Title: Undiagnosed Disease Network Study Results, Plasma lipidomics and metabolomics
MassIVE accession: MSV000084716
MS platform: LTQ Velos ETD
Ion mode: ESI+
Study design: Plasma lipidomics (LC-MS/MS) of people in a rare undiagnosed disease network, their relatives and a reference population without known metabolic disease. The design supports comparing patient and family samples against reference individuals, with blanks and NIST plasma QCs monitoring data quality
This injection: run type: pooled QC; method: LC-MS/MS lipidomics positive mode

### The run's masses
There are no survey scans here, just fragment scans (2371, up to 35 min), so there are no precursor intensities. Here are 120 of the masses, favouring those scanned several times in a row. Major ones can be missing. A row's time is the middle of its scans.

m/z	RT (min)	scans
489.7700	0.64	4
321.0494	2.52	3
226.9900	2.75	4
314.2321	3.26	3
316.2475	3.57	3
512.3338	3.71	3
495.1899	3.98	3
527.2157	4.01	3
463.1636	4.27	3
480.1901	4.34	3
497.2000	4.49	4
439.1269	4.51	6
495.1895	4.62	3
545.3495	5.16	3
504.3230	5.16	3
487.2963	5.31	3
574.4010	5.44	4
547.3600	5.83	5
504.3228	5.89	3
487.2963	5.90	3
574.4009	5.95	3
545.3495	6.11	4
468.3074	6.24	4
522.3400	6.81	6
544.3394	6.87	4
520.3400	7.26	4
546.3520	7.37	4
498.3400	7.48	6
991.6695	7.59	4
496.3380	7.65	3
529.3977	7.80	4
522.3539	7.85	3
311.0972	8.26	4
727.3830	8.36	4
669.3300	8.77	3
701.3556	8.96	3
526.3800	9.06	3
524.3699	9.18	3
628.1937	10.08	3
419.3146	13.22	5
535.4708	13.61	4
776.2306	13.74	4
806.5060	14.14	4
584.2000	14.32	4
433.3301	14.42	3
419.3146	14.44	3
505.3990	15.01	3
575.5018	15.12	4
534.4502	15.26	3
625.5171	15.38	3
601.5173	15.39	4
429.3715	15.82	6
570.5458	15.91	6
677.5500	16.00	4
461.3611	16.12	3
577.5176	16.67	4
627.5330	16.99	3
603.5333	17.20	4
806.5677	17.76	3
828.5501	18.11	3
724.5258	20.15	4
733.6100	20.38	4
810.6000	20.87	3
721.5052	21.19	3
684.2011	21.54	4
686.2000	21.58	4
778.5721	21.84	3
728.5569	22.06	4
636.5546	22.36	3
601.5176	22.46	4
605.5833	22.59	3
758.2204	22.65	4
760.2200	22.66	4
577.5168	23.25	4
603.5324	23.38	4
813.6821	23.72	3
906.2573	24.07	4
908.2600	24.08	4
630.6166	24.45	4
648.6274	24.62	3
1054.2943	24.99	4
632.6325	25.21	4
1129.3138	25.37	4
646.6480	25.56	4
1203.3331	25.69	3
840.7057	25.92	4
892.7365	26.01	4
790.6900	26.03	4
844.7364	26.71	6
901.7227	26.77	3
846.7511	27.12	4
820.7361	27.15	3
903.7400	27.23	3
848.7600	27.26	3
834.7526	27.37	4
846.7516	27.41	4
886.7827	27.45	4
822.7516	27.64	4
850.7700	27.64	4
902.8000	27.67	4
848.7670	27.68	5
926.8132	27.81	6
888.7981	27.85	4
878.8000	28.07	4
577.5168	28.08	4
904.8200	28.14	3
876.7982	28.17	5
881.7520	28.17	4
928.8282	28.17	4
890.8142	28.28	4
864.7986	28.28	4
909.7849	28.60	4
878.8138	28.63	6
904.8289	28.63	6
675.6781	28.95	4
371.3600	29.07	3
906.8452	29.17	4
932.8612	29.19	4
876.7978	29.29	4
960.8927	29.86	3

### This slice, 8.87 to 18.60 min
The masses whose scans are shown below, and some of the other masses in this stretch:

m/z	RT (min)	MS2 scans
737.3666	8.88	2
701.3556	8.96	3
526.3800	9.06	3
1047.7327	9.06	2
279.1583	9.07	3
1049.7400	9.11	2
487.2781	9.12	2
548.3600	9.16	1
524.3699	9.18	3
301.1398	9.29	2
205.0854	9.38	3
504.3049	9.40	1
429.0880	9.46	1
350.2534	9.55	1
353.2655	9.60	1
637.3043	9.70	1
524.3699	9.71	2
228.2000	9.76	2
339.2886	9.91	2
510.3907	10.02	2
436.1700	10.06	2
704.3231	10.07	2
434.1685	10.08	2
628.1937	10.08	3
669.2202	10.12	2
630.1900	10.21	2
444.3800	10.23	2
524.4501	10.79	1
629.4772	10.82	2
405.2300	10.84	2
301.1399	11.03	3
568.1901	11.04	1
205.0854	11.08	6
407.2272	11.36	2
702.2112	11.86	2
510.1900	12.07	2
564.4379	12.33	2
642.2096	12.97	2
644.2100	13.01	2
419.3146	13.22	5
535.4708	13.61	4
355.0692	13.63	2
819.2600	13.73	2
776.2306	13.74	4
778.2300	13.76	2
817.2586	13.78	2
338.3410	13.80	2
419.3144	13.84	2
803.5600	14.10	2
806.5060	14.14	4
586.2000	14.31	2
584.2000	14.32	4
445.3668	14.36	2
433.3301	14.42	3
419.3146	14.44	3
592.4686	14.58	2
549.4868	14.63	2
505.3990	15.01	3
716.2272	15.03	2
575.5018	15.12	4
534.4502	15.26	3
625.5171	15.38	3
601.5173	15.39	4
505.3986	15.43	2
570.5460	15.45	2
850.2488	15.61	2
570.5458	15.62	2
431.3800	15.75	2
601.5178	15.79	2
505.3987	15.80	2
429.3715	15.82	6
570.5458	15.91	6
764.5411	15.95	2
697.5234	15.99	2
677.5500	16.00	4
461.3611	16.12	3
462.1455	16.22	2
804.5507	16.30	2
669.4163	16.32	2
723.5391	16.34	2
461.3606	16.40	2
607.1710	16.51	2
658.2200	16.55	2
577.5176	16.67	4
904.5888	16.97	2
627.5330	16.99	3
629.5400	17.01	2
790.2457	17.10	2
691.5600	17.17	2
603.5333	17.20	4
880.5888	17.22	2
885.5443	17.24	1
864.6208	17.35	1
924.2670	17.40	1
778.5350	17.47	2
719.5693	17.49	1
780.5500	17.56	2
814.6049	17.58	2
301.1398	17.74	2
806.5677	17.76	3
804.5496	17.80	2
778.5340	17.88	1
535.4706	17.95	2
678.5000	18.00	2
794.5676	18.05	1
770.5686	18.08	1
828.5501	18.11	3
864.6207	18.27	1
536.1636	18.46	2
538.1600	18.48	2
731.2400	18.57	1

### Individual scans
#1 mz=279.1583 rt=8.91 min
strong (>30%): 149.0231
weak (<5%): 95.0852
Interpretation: [M+H]+ of C16H22O4; a weak lead is Dibutyl phthalate, CCCCOC(=O)c1ccccc1C(=O)OCCCC or something close to it. Confidence 0.52.
Peak formulas, by exact mass: 149.0231 C8H5O3+

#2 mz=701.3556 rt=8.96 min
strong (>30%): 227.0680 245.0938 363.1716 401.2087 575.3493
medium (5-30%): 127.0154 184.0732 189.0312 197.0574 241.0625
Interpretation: Best ion formula, uncertain: C35H59O10P2+. Confidence 0.56.
Peak formulas, by exact mass: 127.0154 C2H8O4P+; 189.0312 C7H10O4P+; 197.0574 C6H14O5P+; 227.0680 C7H16O6P+; 241.0625 C11H14O4P+; 245.0938 C11H18O4P+; 363.1716 C20H28O4P+; 401.2087 C20H34O6P+; 575.3493 C33H52O6P+

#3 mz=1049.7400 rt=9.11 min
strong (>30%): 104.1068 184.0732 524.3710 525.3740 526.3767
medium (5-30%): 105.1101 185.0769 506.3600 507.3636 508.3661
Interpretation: Best ion formula, uncertain: C52H109N2O14P2+. The selected precursor is its M+2 isotope peak. Confidence 0.67.

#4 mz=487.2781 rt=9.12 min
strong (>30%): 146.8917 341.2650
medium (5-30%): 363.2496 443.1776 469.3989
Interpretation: Likely formula C23H45O7P ([M+Na]+, ion C23H45NaO7P+). Confidence 0.84. Likely class: Glycerophospholipids. A better scan would help confirm this.
Peak formulas, by exact mass: 341.2650 C18H38NaO4+; 363.2496 C20H36NaO4+
Candidates for C23H45O7P [M+Na]+, with the chance of each: CCCCCCCCCCCCCCCCCC(=O)OCC(O)COP1(=O)OCCO1 (in silico): 15%; something else: 85%

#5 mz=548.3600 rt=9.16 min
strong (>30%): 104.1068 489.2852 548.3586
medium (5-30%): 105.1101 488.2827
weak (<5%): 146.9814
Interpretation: Best ion formula, uncertain: C26H54NNaO7P+. The selected precursor is its M+2 isotope peak.

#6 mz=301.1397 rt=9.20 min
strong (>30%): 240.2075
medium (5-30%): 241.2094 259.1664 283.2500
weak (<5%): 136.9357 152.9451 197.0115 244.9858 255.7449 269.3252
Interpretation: Ion formula C16H22NaO4+; adduct and structure open. Another ion of the same compound would help confirm this.

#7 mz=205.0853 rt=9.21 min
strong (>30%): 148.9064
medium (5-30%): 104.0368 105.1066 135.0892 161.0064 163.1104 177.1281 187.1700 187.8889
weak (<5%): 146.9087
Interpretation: Best ion formula, uncertain: C12H13O3+. A better scan would help confirm this. Much of the strong signal is not assigned to this ion.

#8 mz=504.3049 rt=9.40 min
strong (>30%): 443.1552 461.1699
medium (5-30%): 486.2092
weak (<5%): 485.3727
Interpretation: Ion formula C23H48NNaO7P+; adduct and structure open. A better scan would help confirm this. Much of the strong signal is not assigned to this ion.

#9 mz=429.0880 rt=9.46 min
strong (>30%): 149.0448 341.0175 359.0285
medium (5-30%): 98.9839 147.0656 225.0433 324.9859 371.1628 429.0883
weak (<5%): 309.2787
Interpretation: Reads as siloxane background ion. Confidence 0.95.

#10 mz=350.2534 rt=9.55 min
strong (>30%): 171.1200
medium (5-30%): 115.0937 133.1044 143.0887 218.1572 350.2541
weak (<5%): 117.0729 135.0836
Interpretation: Candidate ion formulas, none certain: C18H40NOS2+, score 0.20. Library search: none.

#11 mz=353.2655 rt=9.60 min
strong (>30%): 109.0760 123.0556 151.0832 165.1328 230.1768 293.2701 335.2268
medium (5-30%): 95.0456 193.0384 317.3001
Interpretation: Low-mass fragments fit 123.0556 C6H7N2O+, 109.0760 C6H9N2+. No formula scored well. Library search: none.

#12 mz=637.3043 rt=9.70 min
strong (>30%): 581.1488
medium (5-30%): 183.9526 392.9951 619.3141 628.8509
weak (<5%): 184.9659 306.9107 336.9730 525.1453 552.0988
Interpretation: Best ion formula, uncertain: C33H51O8P2+. A better scan would help confirm this. Much of the strong signal is not assigned to this ion.

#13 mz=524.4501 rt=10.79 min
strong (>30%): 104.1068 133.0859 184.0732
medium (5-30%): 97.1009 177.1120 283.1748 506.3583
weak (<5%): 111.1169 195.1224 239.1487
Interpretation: Low-mass fragments fit 133.0859 C6H13O3+, 104.1068 C5H14NO+, 97.1009 C7H13+. No formula scored well. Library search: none.

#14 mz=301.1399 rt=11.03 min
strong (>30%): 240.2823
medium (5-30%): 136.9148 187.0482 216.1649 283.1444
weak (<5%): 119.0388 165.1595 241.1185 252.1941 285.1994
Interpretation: Best ion formula, uncertain: C16H22NaO4+. A better scan would help confirm this.

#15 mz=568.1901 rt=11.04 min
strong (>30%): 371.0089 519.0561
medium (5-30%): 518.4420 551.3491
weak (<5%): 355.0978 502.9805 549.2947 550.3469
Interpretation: Reads as siloxane background ion. A better scan would help confirm this. Confidence 0.93.

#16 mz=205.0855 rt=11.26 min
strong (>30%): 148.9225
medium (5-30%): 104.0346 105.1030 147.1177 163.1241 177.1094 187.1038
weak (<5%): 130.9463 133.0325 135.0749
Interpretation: Best ion formula, uncertain: C12H13O3+. A better scan would help confirm this. Much of the strong signal is not assigned to this ion.

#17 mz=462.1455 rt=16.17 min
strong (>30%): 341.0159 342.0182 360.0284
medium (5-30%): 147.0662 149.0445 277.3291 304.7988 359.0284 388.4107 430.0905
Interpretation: Low-mass fragments fit 149.0445 C5H9O5+, 147.0662 C7H7N4+. No formula scored well. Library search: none.

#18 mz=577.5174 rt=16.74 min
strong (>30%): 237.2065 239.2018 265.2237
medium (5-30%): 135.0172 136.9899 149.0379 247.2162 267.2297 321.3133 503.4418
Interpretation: Ion formula C37H69O4+; adduct and structure open. A better scan would help confirm this.

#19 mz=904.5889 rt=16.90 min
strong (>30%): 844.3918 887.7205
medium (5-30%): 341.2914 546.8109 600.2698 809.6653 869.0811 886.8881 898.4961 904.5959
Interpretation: Best ion formula, uncertain: C47H87NO13P+. Much of the strong signal is not assigned to this ion.

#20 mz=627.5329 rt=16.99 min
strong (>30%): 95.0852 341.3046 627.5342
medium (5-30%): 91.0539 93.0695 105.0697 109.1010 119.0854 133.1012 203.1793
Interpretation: Best ion formula, uncertain: C41H71O4+.
Peak formulas, by exact mass: 91.0539 C7H7+; 93.0695 C7H9+; 95.0852 C7H11+; 105.0697 C8H9+; 109.1010 C8H13+; 119.0854 C9H11+; 133.1012 C10H13+; 203.1793 C15H23+; 341.3046 C21H41O3+; 627.5342 precursor

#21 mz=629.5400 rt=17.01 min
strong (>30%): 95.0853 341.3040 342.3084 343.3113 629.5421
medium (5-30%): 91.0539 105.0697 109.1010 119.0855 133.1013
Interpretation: Best ion formula, uncertain: C41H71O4+. Confidence 0.85. Likely class: Glycerolipids. The selected precursor is its M+2 isotope peak.

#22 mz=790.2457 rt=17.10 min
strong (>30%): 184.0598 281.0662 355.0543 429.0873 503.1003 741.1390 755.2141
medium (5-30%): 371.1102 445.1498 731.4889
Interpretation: Reads as siloxane background ion. A better scan would help confirm this. Confidence 0.93.

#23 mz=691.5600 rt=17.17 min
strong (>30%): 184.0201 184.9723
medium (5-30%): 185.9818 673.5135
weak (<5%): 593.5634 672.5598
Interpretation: Reads as inorganic or metal-containing ion. Confidence 0.65.

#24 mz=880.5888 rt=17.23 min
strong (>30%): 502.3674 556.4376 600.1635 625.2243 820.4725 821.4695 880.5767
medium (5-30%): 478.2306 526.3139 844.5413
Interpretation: Best ion formula, uncertain: C45H87NO13P+. A better scan would help confirm this.

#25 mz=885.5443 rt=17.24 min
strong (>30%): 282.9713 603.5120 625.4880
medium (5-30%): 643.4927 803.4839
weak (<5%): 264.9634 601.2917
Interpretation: Likely formula C45H83O13P ([M+Na]+, ion C45H83NaO13P+). Confidence 0.79. Likely class: Glycerophospholipids. A better scan would help confirm this.

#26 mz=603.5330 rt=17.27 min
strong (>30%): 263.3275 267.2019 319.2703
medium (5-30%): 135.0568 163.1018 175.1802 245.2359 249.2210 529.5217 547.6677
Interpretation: Best ion formula, uncertain: C39H71O4+. Much of the strong signal is not assigned to this ion.

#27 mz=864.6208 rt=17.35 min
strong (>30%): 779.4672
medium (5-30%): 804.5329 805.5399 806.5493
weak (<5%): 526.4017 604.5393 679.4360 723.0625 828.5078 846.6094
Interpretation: Best ion formula, uncertain: C46H90NO11S+. A better scan would help confirm this. Much of the strong signal is not assigned to this ion.

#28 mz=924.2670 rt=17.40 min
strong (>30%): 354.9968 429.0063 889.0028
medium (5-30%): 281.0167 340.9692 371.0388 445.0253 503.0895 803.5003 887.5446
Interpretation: Reads as siloxane background ion. A better scan would help confirm this. Confidence 0.93.

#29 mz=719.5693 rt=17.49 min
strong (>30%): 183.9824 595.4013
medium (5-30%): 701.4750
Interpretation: Best ion formula, uncertain: C39H80N2O7P+. A better scan would help confirm this. Much of the strong signal is not assigned to this ion.

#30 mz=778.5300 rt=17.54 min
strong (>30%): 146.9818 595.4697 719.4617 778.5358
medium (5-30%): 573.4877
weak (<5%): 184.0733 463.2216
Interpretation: Best ion formula, uncertain: C42H78NNaO8P+. Confidence 0.51. Likely class: Glycerophospholipids.
Peak formulas, by exact mass: 146.9818 C2H5NaO4P+; 573.4877 C37H65O4+; 719.4617 C39H69NaO8P+ (loss of C3H9N); 778.5358 precursor

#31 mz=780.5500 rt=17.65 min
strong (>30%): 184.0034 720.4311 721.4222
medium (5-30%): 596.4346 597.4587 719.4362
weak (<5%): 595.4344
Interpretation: Best ion formula, uncertain: C44H79NO8P+. A better scan would help confirm this. Much of the strong signal is not assigned to this ion.

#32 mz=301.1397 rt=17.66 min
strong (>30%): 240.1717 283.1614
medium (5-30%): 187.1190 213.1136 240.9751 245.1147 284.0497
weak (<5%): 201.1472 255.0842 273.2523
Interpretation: Ion formula C16H22NaO4+; adduct and structure open. Another ion of the same compound would help confirm this.

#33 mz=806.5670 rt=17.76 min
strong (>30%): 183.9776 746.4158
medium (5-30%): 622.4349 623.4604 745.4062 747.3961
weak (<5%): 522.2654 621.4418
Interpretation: Best ion formula, uncertain: C46H81NO8P+. A better scan would help confirm this.

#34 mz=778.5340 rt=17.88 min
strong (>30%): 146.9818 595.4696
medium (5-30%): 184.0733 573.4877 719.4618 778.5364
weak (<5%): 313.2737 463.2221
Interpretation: Best ion formula, uncertain: C42H78NNaO8P+. Confidence 0.51. Likely class: Glycerophospholipids.
Peak formulas, by exact mass: 146.9818 C2H5NaO4P+; 463.2221 C23H37NaO6P+; 573.4877 C37H65O4+; 719.4618 C39H69NaO8P+ (loss of C3H9N); 778.5364 precursor

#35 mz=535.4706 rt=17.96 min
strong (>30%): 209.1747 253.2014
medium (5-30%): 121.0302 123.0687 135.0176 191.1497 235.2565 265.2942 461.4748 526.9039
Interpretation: Ion formula C34H63O4+; adduct and structure open. A better scan would help confirm this. Much of the strong signal is not assigned to this ion.

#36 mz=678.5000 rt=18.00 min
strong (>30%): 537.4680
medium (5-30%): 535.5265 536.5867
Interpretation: Reads as inorganic or metal-containing ion. A better scan would help confirm this. Confidence 0.67.

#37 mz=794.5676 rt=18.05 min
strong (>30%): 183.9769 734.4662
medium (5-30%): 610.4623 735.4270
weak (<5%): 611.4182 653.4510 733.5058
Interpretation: Best ion formula, uncertain: C45H81NO8P+. Confidence 0.57.

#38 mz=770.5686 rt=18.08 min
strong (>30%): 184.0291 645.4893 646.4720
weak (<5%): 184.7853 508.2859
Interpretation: Ion formula C43H81NO8P+; adduct and structure open. Confidence 0.92. Likely class: Glycerophospholipids. A better scan would help confirm this.
Peak formulas, by exact mass: 184.0291 C8H9O3P+•

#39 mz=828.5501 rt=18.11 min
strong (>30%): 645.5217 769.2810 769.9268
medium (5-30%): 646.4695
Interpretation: Ion formula C46H80NNaO8P+; adduct and structure open. A better scan would help confirm this. Much of the strong signal is not assigned to this ion.

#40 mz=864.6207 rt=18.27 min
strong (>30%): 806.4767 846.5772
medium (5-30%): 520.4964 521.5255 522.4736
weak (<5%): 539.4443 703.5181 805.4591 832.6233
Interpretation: Best ion formula, uncertain: C46H88NO13+. The selected precursor is its M+2 isotope peak.

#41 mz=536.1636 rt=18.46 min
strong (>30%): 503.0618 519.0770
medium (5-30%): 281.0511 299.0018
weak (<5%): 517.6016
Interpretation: Reads as siloxane background ion. A better scan would help confirm this. Confidence 0.93.

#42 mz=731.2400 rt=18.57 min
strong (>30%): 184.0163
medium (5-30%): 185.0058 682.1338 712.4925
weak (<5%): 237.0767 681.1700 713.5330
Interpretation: Best ion formula, uncertain: C36H45BrN4NaO6+. Confidence 0.66.
Candidates for C36H45BrN4O6 [M+Na]+, with the chance of each: Jasplakinolide, CC1=CC(C)CC(C)OC(=O)CC(c2ccc(O)cc2)N=C(O)C(Cc2c(Br)[nH]c3ccccc23)N(C)C(=O)C(C)N=C(O)C(C)C1: 46%; something else: 54%

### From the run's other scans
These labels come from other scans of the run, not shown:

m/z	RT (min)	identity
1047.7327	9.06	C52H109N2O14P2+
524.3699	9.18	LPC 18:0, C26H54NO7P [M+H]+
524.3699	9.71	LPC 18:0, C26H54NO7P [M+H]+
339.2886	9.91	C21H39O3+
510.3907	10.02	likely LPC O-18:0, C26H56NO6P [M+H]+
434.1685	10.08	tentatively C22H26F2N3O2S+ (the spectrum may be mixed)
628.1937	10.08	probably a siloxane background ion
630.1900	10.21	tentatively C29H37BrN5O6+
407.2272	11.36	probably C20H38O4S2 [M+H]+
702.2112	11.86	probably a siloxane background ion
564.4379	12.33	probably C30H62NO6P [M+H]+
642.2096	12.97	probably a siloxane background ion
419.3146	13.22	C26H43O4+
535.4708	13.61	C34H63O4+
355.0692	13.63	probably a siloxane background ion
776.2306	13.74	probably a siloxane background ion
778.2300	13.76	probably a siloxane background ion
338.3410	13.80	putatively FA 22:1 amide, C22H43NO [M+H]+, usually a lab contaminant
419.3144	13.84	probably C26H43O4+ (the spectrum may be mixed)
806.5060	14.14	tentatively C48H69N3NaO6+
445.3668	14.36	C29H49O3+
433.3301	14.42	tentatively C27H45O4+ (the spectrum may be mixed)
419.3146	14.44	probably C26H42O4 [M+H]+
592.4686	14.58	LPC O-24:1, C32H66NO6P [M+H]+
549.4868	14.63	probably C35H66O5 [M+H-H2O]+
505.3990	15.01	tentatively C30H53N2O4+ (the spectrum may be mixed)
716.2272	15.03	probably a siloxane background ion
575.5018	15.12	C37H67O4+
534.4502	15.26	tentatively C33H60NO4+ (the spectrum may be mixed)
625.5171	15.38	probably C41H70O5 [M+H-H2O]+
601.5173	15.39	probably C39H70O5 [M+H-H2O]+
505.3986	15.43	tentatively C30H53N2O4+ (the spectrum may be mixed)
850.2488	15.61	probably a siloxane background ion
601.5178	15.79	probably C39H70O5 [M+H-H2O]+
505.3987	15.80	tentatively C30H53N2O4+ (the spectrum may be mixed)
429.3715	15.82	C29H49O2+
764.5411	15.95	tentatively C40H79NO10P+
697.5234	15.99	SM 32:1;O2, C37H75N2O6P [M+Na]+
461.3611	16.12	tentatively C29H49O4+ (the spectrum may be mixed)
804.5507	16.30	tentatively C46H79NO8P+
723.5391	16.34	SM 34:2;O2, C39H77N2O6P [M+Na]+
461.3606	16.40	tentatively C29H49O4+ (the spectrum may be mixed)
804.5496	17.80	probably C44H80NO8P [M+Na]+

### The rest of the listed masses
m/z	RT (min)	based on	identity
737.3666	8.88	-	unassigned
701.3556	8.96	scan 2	tentatively C35H59O10P2+
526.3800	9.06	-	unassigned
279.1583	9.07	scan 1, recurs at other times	tentatively Dibutyl phthalate or an isomer, C16H22O4 [M+H]+, usually a lab contaminant (perhaps background, or a peak's tail)
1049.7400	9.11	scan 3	perhaps an isotope peak of C52H109N2O14P2+
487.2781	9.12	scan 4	probably C23H45O7P [M+Na]+
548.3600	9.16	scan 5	perhaps an isotope peak of C26H54NNaO7P+
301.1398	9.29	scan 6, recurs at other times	probably C16H22NaO4+ (perhaps background, or a peak's tail)
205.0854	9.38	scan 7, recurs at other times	tentatively C12H13O3+ (the spectrum may be mixed) (perhaps background, or a peak's tail)
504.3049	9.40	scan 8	probably C23H48NNaO7P+ (the spectrum may be mixed)
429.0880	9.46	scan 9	probably a siloxane background ion
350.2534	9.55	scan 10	unassigned
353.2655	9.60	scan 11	unassigned
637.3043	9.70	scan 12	tentatively C33H51O8P2+ (the spectrum may be mixed)
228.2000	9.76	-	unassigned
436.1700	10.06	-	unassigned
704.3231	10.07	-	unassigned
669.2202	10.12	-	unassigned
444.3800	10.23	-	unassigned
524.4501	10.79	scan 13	unassigned
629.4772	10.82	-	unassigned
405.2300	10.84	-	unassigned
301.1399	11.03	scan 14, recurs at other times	tentatively C16H22NaO4+ (perhaps background, or a peak's tail)
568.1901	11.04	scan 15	probably a siloxane background ion
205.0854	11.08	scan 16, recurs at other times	tentatively C12H13O3+ (the spectrum may be mixed) (perhaps background, or a peak's tail)
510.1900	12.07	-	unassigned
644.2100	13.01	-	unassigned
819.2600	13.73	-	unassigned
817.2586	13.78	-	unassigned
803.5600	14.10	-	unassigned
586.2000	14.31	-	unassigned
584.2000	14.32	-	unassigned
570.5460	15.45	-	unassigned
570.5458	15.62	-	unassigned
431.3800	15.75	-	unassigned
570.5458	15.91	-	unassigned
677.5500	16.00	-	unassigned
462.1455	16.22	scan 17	unassigned
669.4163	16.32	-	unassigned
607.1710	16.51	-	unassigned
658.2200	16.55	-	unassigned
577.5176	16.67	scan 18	probably C37H69O4+
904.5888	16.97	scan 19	tentatively C47H87NO13P+ (the spectrum may be mixed)
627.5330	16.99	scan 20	tentatively C41H71O4+
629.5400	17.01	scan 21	perhaps an isotope peak of C41H71O4+
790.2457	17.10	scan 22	probably a siloxane background ion
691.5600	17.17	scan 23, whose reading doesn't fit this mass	unassigned
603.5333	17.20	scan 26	tentatively C39H71O4+ (the spectrum may be mixed)
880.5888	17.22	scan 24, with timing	probably [M+NH4]+ of the molecule that gives 885.5443 (C45H83O13P)
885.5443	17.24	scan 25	probably C45H83O13P [M+Na]+
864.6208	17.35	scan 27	tentatively C46H90NO11S+ (the spectrum may be mixed)
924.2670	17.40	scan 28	probably a siloxane background ion
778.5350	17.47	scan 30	tentatively C42H78NNaO8P+
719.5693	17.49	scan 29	tentatively C39H80N2O7P+ (the spectrum may be mixed)
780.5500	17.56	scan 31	tentatively C44H79NO8P+ (the spectrum may be mixed)
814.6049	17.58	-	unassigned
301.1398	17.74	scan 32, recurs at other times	probably C16H22NaO4+ (perhaps background, or a peak's tail)
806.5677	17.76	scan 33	tentatively C46H81NO8P+
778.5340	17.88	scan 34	tentatively C42H78NNaO8P+
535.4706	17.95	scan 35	probably C34H63O4+ (the spectrum may be mixed)
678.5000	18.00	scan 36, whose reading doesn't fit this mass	unassigned
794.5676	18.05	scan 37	tentatively C45H81NO8P+
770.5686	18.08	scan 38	probably C43H81NO8P+
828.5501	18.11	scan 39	probably C46H80NNaO8P+ (the spectrum may be mixed)
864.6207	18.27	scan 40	perhaps an isotope peak of C46H88NO13+
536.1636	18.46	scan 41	probably a siloxane background ion
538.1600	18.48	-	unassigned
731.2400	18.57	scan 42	tentatively C36H45BrN4NaO6+

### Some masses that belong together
- At 17.24 min, 2 masses probably come from one molecule, C45H83O13P: 885.5443 [M+Na]+ and 880.5888 [M+NH4]+.